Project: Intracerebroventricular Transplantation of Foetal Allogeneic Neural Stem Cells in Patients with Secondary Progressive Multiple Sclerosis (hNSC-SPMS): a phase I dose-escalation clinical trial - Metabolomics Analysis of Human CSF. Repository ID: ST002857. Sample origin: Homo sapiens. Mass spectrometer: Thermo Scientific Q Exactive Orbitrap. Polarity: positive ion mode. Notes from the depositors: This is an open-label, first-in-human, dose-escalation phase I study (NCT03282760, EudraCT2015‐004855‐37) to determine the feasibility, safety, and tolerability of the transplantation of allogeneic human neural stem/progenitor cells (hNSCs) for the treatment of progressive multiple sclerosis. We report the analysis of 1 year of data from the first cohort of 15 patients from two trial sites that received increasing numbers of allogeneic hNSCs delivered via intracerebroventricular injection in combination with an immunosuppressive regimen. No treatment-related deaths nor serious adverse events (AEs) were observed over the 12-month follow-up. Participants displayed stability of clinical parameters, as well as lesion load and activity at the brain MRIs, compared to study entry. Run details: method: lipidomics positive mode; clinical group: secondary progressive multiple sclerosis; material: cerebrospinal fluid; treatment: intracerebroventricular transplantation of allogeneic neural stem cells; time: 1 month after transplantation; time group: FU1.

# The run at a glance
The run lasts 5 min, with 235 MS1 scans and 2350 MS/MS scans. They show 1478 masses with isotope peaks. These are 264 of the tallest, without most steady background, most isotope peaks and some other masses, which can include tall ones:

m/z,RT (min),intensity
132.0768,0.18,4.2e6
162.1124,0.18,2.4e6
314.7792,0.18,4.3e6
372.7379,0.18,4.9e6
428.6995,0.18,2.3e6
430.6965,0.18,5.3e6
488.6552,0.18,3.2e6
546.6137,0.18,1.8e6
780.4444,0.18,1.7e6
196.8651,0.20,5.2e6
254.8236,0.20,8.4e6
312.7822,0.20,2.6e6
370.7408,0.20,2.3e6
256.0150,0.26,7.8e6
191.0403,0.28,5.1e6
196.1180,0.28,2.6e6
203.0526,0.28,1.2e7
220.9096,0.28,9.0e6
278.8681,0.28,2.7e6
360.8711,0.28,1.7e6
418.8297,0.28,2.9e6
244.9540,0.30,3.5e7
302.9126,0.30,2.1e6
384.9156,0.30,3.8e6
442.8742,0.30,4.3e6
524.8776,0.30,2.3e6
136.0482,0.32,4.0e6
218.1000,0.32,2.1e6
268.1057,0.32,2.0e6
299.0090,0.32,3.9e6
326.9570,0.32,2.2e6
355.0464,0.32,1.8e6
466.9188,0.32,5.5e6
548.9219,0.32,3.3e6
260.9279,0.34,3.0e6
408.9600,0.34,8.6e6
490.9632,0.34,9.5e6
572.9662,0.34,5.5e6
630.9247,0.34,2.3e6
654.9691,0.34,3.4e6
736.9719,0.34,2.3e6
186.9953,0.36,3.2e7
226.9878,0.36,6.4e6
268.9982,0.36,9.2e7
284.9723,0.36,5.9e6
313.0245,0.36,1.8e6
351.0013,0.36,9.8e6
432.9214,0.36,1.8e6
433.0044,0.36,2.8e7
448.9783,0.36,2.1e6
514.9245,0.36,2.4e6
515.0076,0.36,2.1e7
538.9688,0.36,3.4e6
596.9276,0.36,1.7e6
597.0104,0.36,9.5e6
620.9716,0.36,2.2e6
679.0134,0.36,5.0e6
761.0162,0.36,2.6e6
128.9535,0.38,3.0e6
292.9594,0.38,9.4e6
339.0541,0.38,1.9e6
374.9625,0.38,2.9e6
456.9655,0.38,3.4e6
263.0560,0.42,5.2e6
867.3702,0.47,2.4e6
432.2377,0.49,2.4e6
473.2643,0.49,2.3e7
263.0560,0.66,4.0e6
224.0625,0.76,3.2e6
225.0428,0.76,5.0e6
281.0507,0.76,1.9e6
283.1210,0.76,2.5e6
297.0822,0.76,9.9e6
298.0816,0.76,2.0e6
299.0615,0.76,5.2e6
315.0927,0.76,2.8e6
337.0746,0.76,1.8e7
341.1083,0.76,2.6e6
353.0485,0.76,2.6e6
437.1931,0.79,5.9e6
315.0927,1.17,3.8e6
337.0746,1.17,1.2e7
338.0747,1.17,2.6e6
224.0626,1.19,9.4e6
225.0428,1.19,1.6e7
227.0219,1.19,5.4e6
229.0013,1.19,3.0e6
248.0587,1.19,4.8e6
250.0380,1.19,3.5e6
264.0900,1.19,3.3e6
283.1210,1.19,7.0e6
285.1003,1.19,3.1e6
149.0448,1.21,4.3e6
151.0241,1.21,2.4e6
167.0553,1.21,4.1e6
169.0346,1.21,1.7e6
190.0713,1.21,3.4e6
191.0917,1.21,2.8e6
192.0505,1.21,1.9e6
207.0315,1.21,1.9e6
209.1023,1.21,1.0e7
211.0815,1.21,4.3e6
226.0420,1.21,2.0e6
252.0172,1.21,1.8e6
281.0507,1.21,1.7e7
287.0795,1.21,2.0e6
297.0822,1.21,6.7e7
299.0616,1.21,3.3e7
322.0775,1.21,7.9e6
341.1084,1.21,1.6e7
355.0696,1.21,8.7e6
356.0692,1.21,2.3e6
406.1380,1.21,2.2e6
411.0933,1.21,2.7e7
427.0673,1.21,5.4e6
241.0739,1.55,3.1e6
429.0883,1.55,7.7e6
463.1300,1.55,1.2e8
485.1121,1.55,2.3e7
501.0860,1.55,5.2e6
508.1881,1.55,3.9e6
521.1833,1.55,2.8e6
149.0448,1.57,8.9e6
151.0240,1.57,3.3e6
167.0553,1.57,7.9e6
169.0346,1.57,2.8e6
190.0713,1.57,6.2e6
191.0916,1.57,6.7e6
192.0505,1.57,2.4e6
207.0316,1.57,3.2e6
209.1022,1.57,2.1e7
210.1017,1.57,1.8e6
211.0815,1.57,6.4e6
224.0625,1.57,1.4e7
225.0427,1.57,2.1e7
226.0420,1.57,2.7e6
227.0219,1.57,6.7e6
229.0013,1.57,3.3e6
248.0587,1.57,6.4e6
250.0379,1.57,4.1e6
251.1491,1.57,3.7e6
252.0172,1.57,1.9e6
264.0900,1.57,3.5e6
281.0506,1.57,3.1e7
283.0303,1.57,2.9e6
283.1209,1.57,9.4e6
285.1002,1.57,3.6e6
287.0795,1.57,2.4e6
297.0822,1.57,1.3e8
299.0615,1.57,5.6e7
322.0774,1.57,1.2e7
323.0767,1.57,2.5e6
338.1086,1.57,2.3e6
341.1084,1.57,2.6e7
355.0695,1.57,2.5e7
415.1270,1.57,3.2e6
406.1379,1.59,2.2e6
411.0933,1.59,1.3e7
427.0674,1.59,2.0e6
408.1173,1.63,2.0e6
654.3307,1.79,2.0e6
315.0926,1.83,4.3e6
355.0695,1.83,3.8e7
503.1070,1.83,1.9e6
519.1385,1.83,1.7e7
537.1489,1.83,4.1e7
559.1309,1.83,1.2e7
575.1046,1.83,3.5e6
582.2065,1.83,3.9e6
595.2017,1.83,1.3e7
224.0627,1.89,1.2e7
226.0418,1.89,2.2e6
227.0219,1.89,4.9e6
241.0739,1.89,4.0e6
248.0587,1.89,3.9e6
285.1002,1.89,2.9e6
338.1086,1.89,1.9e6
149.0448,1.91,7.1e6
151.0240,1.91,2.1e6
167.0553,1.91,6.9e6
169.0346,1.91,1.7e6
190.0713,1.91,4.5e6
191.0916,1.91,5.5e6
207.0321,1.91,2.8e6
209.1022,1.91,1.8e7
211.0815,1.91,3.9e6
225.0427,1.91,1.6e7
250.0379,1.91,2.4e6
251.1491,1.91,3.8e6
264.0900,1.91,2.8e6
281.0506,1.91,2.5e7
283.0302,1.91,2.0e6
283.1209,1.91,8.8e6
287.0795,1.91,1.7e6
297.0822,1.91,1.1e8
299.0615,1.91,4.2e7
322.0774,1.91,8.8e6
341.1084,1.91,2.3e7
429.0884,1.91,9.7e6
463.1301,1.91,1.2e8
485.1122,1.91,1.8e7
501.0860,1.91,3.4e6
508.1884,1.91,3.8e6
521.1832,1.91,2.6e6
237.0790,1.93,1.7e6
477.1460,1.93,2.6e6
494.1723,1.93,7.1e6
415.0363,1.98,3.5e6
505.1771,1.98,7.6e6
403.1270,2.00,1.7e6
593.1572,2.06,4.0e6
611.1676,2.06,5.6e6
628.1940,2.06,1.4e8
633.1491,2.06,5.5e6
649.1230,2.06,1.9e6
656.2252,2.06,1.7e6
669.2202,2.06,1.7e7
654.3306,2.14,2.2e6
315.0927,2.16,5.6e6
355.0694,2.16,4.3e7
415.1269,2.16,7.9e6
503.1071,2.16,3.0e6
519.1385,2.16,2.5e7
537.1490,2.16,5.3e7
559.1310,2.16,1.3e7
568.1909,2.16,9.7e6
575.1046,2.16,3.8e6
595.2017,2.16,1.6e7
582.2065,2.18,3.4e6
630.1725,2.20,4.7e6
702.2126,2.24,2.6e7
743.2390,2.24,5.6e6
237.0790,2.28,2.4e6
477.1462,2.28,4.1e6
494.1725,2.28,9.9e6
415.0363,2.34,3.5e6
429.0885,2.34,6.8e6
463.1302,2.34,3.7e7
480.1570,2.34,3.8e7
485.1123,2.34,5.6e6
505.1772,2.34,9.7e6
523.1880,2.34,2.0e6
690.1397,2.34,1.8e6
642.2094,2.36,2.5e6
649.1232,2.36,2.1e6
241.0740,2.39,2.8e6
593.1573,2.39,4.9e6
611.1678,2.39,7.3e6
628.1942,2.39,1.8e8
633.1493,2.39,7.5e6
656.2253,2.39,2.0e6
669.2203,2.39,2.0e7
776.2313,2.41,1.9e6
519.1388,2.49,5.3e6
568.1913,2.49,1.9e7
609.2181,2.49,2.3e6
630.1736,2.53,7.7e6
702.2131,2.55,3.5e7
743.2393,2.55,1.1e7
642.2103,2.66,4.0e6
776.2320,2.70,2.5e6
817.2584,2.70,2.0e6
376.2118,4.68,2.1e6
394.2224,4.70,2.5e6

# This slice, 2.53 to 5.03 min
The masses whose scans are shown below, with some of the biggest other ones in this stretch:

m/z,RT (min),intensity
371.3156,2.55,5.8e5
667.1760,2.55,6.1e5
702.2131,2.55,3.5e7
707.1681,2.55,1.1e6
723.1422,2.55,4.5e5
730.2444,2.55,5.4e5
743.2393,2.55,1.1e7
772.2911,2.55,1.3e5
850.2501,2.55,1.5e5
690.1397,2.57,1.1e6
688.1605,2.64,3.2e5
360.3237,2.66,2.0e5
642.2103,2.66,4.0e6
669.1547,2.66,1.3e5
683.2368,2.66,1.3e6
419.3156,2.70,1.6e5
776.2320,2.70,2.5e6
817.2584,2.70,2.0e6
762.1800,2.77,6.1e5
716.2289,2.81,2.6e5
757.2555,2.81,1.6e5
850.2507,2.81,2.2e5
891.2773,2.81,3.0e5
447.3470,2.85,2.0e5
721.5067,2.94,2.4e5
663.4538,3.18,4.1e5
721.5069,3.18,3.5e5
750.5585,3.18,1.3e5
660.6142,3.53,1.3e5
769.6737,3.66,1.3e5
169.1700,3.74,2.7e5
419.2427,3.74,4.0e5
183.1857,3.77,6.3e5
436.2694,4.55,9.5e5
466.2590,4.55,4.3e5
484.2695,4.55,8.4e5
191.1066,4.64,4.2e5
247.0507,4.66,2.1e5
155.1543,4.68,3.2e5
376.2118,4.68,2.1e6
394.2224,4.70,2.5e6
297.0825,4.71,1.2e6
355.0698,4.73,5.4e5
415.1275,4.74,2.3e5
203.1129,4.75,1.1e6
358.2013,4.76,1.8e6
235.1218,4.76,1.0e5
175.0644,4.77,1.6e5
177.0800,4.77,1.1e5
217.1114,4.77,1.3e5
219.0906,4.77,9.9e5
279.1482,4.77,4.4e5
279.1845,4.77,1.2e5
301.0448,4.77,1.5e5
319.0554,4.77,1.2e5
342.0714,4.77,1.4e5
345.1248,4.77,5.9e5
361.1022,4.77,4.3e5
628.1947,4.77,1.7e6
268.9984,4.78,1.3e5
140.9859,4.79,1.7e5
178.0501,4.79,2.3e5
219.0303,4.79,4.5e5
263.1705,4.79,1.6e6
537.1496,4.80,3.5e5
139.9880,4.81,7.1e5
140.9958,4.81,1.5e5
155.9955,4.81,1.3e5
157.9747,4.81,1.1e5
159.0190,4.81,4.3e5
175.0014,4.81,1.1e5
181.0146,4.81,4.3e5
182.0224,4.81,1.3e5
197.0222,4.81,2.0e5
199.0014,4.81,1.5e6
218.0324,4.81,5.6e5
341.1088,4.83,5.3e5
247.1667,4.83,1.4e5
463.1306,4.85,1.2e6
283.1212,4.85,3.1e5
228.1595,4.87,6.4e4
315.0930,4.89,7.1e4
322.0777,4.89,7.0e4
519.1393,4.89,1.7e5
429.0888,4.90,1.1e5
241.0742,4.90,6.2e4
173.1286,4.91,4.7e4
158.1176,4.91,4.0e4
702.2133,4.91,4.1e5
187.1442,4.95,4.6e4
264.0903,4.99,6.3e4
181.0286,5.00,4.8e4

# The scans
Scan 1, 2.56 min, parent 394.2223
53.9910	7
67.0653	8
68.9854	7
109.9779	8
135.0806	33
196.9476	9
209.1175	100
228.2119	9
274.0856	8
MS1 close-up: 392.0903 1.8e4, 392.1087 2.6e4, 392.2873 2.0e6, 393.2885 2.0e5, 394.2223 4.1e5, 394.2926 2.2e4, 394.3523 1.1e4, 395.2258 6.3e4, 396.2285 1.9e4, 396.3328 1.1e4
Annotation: [M+NH4]+ of C21H28O6, probably Bisphenol A bis(2,3-dihydroxypropyl) ether, CC(C)(c1ccc(OCC(O)CO)cc1)c1ccc(OCC(O)CO)cc1. Likely class: Benzene and substituted derivatives.
Possible structures for C21H28O6 [M+NH4]+ (probability):
  Bisphenol A bis(2,3-dihydroxypropyl) ether, CC(C)(c1ccc(OCC(O)CO)cc1)c1ccc(OCC(O)CO)cc1, p=85%
  none of these, p=15%
Annotated peaks:
  209.1175 C12H17O3+ (*C(C)(C)c1ccc(OCC(O)CO)cc1)
  135.0806 C9H11O+

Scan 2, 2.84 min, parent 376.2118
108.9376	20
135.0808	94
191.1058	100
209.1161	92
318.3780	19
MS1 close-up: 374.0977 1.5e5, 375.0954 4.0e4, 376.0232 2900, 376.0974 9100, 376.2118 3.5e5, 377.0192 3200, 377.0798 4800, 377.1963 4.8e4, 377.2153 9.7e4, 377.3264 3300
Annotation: The ion is C21H30NO5+. A better scan would help confirm this.

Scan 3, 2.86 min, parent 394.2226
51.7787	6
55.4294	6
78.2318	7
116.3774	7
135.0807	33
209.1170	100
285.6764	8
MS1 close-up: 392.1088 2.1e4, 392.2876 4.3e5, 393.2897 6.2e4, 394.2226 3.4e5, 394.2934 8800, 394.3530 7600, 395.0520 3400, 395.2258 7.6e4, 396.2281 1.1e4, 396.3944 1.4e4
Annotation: Bisphenol A bis(2,3-dihydroxypropyl) ether, CC(C)(c1ccc(OCC(O)CO)cc1)c1ccc(OCC(O)CO)cc1; C21H28O6, [M+NH4]+. No standard was run. Likely class: Benzene and substituted derivatives.
Possible structures for C21H28O6 [M+NH4]+ (probability):
  Bisphenol A bis(2,3-dihydroxypropyl) ether, CC(C)(c1ccc(OCC(O)CO)cc1)c1ccc(OCC(O)CO)cc1, p=90%
  none of these, p=10%
Annotated peaks:
  209.1170 C12H17O3+ (*C(C)(C)c1ccc(OCC(O)CO)cc1)
  135.0807 C9H11O+

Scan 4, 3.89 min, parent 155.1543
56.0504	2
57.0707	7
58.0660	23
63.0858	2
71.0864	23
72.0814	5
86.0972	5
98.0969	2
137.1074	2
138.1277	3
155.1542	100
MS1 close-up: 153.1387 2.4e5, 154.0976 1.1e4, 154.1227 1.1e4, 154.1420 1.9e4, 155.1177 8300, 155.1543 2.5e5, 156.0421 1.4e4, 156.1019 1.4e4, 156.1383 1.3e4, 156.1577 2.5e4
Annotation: C9H19N2+; most likely C9H18N2 as [M+H]+. No structure assigned.
Annotated peaks:
  155.1542 C9H19N2+ (precursor)
  138.1277 C9H16N+
  98.0969 C6H12N+
  86.0972 C5H12N+
  72.0814 C4H10N+
  71.0864 C5H11+
  58.0660 C3H8N+
  57.0707 C4H9+
  56.0504 C3H6N+

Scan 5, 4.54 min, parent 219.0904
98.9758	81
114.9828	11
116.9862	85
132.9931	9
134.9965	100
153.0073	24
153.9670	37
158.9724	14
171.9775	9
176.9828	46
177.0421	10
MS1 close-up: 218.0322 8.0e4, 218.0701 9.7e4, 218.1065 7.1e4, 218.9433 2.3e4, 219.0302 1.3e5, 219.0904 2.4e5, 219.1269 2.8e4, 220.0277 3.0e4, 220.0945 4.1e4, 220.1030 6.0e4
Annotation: Likely calcium adduct ion: CaC8H19O4+. The spectrum may be mixed.

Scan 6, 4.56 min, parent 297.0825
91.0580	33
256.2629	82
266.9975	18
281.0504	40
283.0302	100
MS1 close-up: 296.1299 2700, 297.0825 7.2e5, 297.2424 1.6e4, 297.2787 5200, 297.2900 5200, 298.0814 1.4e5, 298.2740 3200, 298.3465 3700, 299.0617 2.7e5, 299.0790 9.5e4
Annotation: Likely metal adduct ion.

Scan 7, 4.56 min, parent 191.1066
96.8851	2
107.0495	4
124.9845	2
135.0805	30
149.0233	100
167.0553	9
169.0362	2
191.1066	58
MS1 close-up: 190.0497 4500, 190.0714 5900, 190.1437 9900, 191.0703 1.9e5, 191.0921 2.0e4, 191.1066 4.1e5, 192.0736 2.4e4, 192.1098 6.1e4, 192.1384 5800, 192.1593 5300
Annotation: The ion is C12H15O2+. This ion alone may not settle the call. Much of the strong signal is not assigned to this ion.

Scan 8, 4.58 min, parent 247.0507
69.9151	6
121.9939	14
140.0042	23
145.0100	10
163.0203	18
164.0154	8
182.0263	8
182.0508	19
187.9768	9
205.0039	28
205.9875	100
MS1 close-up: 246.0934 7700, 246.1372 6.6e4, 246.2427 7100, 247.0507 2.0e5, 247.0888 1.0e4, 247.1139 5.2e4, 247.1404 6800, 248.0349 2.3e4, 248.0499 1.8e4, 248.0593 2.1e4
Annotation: Likely metal adduct ion.

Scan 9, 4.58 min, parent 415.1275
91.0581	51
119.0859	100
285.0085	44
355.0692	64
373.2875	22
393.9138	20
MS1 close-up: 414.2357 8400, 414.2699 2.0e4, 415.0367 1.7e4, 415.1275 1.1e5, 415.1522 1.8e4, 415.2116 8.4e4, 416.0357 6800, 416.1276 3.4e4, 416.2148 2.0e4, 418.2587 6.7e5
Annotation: Likely siloxane background ion. The spectrum may be mixed.

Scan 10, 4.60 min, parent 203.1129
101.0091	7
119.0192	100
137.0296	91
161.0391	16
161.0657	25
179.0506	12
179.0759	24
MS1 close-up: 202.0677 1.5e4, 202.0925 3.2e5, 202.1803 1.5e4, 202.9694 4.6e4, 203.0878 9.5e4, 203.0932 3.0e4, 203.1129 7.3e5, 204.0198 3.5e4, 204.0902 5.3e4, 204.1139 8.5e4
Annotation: Likely magnesium adduct ion: MgC8H19O4+.

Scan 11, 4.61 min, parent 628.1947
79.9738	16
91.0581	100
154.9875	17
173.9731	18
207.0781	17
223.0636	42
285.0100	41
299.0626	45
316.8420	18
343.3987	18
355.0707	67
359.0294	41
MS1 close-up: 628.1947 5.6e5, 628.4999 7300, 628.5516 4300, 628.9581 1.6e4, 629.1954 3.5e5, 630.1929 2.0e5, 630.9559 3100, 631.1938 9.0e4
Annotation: Likely siloxane background ion.

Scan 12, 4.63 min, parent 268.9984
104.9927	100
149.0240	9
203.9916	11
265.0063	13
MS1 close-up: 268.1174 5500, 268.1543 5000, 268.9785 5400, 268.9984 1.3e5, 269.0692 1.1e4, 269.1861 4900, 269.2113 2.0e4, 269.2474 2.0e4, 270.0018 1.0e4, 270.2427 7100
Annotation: Likely salt cluster ion: C6H9O6Na4+. A better scan would help confirm this.

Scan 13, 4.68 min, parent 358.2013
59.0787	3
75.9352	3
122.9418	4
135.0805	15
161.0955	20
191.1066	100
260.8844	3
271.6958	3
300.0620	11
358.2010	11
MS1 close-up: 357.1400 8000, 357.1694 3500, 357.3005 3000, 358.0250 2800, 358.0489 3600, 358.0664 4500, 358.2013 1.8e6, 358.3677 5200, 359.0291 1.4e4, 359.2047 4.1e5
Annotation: The ion is C21H28NO4+. This ion alone may not settle the call.
Annotated peaks:
  358.2010 C21H28NO4+ (precursor)
  191.1066 C12H15O2+
  135.0805 C9H11O+

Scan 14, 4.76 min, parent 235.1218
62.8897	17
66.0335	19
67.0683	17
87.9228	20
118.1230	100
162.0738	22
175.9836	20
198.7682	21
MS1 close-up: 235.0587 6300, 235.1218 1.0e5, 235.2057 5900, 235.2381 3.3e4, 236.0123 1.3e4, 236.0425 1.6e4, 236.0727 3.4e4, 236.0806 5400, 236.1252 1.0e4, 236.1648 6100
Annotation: Unknown.

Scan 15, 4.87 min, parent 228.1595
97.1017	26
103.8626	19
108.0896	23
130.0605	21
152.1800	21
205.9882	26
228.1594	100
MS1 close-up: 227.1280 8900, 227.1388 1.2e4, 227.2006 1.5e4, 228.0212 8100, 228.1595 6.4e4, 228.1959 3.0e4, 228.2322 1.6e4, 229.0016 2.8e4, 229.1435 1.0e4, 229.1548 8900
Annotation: Best ion formula, uncertain: C12H22NO3+. A better scan would help confirm this. The spectrum may be mixed.

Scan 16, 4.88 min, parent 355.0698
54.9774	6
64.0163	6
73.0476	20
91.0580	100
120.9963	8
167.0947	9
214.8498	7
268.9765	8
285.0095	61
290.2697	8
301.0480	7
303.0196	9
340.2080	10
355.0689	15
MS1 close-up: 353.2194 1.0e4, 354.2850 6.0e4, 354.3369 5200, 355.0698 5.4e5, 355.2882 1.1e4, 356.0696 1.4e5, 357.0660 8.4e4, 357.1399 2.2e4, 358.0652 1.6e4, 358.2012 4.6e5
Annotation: Likely siloxane background ion.

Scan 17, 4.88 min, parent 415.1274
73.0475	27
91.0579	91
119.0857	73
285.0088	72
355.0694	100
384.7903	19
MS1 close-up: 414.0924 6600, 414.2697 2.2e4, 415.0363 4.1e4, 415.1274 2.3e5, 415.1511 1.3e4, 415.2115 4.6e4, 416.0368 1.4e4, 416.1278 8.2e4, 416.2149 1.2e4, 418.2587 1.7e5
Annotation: Likely siloxane background ion.

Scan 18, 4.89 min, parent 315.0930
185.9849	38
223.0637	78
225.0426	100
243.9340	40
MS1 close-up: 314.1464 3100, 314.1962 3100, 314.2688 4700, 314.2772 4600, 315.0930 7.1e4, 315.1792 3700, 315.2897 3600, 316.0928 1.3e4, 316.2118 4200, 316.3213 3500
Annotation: Likely siloxane background ion. A better scan would help confirm this.

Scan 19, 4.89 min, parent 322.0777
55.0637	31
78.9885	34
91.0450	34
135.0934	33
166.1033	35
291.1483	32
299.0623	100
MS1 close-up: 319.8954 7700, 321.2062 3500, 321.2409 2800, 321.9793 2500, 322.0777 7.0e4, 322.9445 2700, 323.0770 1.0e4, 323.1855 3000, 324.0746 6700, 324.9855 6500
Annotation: Likely siloxane background ion. A better scan would help confirm this.

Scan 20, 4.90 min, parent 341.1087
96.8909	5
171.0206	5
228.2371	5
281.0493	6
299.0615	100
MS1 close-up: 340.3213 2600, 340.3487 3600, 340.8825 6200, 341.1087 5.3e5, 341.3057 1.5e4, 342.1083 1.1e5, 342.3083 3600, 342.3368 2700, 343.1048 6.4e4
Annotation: Likely siloxane background ion. A better scan would help confirm this.

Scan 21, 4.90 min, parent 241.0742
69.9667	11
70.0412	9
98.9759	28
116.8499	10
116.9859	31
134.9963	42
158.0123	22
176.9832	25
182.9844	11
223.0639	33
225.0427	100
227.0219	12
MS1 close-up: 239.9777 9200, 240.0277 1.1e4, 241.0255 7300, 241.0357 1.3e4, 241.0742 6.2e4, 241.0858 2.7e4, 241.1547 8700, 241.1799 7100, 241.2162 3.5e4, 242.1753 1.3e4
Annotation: Likely siloxane background ion. The spectrum may be mixed.

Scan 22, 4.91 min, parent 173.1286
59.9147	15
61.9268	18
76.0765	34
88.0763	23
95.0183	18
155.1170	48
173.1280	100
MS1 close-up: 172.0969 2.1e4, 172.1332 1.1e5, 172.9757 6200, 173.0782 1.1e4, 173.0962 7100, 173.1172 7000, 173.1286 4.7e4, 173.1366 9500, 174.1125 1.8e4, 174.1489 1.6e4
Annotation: The ion is C8H17N2O2+. A better scan would help confirm this.

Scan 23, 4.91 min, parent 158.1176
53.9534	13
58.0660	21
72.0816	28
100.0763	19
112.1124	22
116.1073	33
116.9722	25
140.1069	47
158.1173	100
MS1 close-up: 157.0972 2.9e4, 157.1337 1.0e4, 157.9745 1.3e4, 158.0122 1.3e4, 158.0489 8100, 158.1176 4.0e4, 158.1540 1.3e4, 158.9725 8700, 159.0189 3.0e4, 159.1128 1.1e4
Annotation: C8H16NO2+; most likely C8H15NO2 as [M+H]+. No structure assigned. The spectrum may be mixed.
Annotated peaks:
  158.1173 C8H16NO2+ (precursor)
  140.1069 C8H14NO+
  116.1073 C6H14NO+
  112.1124 C7H14N+
  100.0763 C5H10NO+
  72.0816 C4H10N+
  58.0660 C3H8N+

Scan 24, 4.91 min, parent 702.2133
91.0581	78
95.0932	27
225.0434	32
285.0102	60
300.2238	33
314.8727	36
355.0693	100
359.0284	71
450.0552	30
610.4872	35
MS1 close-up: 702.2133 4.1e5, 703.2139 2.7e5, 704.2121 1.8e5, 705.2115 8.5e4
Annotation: Likely siloxane background ion. A better scan would help confirm this.

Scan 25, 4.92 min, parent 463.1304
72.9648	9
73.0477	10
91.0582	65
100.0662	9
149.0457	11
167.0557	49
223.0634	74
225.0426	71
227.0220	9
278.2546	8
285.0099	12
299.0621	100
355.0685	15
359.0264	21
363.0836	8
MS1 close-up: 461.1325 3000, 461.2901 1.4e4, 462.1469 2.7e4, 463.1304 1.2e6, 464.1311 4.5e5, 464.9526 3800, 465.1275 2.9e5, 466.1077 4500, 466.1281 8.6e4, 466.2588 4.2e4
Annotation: Likely siloxane background ion.

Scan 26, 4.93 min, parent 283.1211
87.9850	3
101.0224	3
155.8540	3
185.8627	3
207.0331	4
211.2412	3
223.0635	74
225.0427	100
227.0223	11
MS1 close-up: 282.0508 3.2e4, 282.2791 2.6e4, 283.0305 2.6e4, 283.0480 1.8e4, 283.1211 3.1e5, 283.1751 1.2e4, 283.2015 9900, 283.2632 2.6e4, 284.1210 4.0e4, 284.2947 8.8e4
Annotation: Likely siloxane background ion.

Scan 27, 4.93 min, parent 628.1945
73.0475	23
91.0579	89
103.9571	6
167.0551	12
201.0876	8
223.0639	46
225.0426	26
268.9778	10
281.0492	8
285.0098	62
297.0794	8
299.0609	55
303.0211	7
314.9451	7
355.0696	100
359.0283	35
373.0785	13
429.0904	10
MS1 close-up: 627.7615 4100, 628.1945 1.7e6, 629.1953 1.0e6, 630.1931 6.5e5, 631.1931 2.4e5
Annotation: Likely siloxane background ion.

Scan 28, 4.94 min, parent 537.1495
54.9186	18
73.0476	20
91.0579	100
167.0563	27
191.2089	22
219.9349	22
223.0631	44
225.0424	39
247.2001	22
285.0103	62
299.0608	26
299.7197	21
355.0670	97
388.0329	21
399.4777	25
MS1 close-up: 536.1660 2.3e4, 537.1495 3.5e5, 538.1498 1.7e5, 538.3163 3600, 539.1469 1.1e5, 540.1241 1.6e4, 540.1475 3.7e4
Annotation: Likely siloxane background ion.

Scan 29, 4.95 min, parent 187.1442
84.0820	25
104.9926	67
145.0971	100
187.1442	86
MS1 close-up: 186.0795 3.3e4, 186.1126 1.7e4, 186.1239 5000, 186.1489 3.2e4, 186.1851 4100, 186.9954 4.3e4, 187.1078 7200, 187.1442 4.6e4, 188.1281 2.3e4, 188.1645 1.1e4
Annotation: Best ion formula, uncertain: C9H19N2O2+. The spectrum may be mixed.
Annotated peaks:
  187.1442 C9H19N2O2+ (precursor)
  145.0971 C6H13N2O2+
  84.0820 C5H10N+

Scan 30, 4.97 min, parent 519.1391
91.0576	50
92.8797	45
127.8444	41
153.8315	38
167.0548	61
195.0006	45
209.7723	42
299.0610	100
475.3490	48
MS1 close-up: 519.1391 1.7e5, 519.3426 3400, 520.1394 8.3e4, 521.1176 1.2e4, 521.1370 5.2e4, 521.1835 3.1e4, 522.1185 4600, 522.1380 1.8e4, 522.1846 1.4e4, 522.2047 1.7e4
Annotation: Likely siloxane background ion. A better scan would help confirm this.

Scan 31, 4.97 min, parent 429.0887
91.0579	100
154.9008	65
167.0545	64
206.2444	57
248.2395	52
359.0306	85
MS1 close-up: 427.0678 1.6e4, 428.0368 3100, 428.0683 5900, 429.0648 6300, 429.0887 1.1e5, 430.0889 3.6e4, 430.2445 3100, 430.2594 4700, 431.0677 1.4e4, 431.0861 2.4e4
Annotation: Likely siloxane background ion. A better scan would help confirm this.

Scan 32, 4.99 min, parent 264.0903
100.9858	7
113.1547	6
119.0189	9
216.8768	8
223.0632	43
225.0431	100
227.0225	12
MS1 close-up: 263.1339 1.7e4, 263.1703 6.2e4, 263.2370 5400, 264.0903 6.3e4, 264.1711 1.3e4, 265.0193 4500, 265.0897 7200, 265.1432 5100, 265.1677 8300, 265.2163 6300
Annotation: Likely siloxane background ion.

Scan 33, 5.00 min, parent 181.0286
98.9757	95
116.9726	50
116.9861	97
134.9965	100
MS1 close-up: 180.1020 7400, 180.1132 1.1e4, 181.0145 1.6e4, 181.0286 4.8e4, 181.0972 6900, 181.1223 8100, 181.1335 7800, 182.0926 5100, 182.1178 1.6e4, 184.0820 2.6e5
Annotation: Likely inorganic or metal-containing ion. The spectrum may be mixed.

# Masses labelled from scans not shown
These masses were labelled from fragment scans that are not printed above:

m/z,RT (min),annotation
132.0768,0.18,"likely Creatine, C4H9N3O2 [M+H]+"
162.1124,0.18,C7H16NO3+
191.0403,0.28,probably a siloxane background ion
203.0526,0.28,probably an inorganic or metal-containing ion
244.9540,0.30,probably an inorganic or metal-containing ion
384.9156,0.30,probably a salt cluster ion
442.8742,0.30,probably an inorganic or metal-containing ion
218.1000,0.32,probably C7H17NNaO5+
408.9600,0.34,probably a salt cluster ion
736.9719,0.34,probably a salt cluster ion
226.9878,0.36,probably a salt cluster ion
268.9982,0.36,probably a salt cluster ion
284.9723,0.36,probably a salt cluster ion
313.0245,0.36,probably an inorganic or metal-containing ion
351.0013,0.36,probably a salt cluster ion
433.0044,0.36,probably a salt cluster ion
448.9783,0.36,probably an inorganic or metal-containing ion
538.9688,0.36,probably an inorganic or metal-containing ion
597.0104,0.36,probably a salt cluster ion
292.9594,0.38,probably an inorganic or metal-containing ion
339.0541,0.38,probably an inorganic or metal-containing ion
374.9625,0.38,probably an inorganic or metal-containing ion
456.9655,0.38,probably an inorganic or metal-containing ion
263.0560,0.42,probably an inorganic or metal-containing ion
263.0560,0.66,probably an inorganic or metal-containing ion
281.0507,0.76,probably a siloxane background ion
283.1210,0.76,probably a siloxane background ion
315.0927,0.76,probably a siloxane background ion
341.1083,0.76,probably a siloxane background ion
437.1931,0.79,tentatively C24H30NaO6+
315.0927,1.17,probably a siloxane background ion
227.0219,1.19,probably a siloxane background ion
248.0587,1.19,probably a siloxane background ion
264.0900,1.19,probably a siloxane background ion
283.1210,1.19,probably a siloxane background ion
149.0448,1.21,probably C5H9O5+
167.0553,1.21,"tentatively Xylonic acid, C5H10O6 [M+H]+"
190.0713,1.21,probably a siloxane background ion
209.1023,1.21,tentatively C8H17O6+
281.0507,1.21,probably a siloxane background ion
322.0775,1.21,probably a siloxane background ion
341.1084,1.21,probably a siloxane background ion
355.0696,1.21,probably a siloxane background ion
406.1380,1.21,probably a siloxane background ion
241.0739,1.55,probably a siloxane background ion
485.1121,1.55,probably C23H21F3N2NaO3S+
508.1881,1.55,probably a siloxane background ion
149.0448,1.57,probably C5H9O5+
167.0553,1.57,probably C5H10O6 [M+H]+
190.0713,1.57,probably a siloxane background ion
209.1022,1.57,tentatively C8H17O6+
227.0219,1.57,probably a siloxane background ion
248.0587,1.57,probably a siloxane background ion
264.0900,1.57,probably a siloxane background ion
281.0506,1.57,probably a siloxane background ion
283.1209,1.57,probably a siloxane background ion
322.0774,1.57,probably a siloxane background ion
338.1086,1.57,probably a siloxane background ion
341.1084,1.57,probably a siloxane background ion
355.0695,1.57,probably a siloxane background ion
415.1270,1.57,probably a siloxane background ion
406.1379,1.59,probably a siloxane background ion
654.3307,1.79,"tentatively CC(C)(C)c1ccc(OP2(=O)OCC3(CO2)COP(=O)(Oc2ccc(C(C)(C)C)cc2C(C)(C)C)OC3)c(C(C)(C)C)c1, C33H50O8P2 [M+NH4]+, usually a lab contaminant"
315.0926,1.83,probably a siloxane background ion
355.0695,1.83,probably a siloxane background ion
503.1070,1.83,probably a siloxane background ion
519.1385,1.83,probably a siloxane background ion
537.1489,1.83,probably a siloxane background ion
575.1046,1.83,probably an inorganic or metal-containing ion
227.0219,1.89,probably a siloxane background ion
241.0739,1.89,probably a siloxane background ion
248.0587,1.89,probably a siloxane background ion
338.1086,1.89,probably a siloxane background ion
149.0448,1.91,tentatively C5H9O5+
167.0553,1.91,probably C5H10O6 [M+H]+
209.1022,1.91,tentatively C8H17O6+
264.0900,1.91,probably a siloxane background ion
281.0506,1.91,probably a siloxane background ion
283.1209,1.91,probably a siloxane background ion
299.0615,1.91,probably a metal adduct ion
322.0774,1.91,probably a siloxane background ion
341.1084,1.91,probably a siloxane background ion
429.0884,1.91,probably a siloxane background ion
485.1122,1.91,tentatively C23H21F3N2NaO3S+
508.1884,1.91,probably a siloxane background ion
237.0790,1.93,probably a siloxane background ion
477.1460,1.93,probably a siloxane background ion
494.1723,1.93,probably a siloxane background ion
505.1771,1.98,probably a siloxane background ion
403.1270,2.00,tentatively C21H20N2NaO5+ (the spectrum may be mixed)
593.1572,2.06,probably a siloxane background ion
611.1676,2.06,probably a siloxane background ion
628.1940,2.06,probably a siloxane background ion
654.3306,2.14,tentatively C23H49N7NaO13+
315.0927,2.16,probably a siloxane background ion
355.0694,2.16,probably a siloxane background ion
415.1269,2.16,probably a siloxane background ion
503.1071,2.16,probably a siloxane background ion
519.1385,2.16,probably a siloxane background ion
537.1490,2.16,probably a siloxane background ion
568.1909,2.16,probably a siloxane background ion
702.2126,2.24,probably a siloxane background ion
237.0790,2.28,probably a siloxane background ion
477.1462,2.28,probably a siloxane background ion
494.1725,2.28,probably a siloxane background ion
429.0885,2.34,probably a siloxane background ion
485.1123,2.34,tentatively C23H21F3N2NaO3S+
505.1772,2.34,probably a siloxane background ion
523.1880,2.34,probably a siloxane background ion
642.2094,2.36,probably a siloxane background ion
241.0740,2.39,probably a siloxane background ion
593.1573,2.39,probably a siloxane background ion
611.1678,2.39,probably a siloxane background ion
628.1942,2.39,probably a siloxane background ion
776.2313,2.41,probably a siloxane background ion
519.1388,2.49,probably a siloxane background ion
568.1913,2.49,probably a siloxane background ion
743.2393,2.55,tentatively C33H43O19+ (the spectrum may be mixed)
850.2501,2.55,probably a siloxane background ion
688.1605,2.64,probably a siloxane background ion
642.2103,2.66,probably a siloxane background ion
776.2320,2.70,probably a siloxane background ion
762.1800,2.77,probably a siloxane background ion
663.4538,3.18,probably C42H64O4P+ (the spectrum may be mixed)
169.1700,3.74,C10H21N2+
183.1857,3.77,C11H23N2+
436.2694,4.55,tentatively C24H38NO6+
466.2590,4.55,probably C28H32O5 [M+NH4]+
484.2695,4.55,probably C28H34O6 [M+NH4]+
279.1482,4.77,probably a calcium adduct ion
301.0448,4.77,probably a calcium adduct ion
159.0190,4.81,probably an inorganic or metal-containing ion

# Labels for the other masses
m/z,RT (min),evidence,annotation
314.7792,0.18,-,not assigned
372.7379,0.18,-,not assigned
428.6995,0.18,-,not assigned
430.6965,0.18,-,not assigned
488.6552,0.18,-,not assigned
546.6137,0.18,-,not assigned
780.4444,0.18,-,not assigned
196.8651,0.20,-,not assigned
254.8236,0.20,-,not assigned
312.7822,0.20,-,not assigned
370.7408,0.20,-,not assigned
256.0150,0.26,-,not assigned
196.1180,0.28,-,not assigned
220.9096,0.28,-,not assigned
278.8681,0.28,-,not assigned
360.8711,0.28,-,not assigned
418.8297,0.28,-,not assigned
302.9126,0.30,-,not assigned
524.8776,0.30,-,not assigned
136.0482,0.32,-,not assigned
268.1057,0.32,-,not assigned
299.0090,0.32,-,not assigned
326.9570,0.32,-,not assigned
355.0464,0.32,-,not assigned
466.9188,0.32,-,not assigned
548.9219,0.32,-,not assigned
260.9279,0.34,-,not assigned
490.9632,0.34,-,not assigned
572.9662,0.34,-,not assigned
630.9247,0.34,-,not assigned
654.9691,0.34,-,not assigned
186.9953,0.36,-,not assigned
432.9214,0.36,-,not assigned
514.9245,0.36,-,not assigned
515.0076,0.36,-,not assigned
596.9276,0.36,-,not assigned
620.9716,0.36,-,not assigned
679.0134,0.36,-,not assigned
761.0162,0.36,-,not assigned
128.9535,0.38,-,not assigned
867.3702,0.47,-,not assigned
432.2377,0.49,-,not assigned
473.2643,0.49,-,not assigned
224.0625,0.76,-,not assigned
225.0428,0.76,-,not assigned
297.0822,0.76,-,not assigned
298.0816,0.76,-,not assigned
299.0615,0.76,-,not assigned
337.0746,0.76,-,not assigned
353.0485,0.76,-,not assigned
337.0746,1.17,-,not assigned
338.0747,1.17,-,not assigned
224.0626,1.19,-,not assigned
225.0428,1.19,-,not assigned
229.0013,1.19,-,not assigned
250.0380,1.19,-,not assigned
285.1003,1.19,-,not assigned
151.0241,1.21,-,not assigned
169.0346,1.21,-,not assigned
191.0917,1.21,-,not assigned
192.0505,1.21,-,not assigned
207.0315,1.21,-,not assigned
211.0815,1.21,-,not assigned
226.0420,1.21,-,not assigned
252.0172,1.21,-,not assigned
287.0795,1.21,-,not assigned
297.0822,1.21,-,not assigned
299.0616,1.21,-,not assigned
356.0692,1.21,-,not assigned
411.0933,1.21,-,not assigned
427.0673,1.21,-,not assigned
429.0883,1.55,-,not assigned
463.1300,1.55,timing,probably [M+H]+ of the molecule that gives 485.1121 (C23H21F3N2O3S)
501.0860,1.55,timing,probably [M+K]+ of the molecule that gives 485.1121 (C23H21F3N2O3S)
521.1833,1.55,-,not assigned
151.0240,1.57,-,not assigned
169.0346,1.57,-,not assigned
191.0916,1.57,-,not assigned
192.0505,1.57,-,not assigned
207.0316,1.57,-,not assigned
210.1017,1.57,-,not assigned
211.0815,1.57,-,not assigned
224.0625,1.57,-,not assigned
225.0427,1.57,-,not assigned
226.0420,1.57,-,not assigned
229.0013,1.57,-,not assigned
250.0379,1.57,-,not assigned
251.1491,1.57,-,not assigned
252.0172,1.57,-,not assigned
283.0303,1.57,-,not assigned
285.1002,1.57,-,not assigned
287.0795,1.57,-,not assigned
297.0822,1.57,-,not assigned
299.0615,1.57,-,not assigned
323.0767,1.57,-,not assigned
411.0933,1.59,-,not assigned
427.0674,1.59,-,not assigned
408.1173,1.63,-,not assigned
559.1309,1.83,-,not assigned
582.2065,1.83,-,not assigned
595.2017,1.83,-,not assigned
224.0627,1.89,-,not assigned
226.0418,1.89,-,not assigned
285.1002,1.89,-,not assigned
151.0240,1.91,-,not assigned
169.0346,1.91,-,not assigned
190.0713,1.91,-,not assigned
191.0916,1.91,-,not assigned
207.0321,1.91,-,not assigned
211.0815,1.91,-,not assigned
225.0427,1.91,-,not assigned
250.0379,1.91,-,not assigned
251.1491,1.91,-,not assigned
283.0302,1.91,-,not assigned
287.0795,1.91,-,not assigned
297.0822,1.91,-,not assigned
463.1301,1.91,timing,probably [M+H]+ of the molecule that gives 485.1122 (tentatively C23H21F3N2O3S)
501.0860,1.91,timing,probably [M+K]+ of the molecule that gives 485.1122 (tentatively C23H21F3N2O3S)
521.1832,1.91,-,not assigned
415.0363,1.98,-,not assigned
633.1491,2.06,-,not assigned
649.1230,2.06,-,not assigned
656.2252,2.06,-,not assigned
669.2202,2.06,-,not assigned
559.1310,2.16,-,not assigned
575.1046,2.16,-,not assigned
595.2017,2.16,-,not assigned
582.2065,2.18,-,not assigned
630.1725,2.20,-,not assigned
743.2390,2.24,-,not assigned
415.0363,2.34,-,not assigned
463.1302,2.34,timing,probably [M+H]+ of the molecule that gives 485.1123 (tentatively C23H21F3N2O3S)
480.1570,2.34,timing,probably [M+NH4]+ of the molecule that gives 485.1123 (tentatively C23H21F3N2O3S)
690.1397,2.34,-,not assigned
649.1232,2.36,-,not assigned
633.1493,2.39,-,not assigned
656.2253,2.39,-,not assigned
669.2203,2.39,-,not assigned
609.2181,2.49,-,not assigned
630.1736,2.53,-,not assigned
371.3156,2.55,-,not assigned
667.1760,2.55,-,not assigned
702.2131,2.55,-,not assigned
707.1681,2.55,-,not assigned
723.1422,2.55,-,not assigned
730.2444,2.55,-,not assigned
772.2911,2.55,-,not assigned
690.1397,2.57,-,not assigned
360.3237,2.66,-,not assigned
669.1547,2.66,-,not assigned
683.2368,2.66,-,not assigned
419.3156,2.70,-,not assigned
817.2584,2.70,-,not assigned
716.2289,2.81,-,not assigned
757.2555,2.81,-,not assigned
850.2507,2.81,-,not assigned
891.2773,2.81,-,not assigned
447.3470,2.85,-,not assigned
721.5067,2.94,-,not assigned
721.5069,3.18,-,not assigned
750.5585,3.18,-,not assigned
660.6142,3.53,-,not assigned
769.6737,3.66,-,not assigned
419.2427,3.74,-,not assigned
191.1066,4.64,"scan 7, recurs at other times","probably C12H15O2+ (the spectrum may be mixed) (perhaps background, or a peak's tail)"
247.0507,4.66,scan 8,probably a metal adduct ion
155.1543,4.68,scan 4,probably C9H18N2 [M+H]+
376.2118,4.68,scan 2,probably C21H30NO5+
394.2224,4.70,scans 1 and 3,"likely Bisphenol A bis(2,3-dihydroxypropyl) ether, C21H28O6 [M+NH4]+, usually a lab contaminant"
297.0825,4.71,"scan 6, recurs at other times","probably a metal adduct ion (perhaps background, or a peak's tail)"
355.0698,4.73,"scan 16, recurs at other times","probably a siloxane background ion (perhaps background, or a peak's tail)"
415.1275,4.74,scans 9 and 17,probably a siloxane background ion
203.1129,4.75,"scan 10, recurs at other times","probably a magnesium adduct ion (perhaps background, or a peak's tail)"
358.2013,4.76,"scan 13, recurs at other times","probably C21H28NO4+ (perhaps background, or a peak's tail)"
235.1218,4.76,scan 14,not assigned
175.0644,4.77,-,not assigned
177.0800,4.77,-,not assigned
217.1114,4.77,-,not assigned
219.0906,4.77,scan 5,probably a calcium adduct ion
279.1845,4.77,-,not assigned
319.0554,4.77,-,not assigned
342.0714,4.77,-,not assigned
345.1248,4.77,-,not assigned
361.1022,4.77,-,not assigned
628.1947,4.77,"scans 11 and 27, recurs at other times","probably a siloxane background ion (perhaps background, or a peak's tail)"
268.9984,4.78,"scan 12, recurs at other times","probably a salt cluster ion (perhaps background, or a peak's tail)"
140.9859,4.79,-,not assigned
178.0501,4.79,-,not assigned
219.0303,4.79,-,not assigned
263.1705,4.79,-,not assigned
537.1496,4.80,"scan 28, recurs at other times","probably a siloxane background ion (perhaps background, or a peak's tail)"
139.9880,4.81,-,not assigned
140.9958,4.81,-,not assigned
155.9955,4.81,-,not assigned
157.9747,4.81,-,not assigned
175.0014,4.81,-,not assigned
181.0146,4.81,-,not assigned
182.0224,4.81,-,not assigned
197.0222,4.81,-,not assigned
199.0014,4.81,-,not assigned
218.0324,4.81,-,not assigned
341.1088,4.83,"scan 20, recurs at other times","probably a siloxane background ion (perhaps background, or a peak's tail)"
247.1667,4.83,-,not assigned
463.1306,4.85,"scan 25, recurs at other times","probably a siloxane background ion (perhaps background, or a peak's tail)"
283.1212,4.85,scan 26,probably a siloxane background ion
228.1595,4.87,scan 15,tentatively C12H22NO3+ (the spectrum may be mixed)
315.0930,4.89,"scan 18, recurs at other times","probably a siloxane background ion (perhaps background, or a peak's tail)"
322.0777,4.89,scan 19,probably a siloxane background ion
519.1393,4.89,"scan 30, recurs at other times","probably a siloxane background ion (perhaps background, or a peak's tail)"
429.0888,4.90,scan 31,probably a siloxane background ion
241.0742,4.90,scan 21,probably a siloxane background ion
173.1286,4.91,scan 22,probably C8H17N2O2+
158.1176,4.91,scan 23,probably C8H15NO2 [M+H]+ (the spectrum may be mixed)
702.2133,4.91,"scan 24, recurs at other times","probably a siloxane background ion (perhaps background, or a peak's tail)"
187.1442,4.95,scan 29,tentatively C9H19N2O2+ (the spectrum may be mixed)
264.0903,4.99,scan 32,probably a siloxane background ion
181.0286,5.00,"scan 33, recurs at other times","probably an inorganic or metal-containing ion (perhaps background, or a peak's tail)"

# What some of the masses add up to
- At 1.55 min, 3 masses probably come from one molecule, C23H21F3N2O3S: 485.1121 [M+Na]+, 463.1300 [M+H]+ and 501.0860 [M+K]+.
- At 1.91 min, 3 masses probably come from one molecule, C23H21F3N2O3S: 485.1122 [M+Na]+, 463.1301 [M+H]+ and 501.0860 [M+K]+.
- At 2.34 min, 3 masses probably come from one molecule, C23H21F3N2O3S: 485.1123 [M+Na]+, 463.1302 [M+H]+ and 480.1570 [M+NH4]+.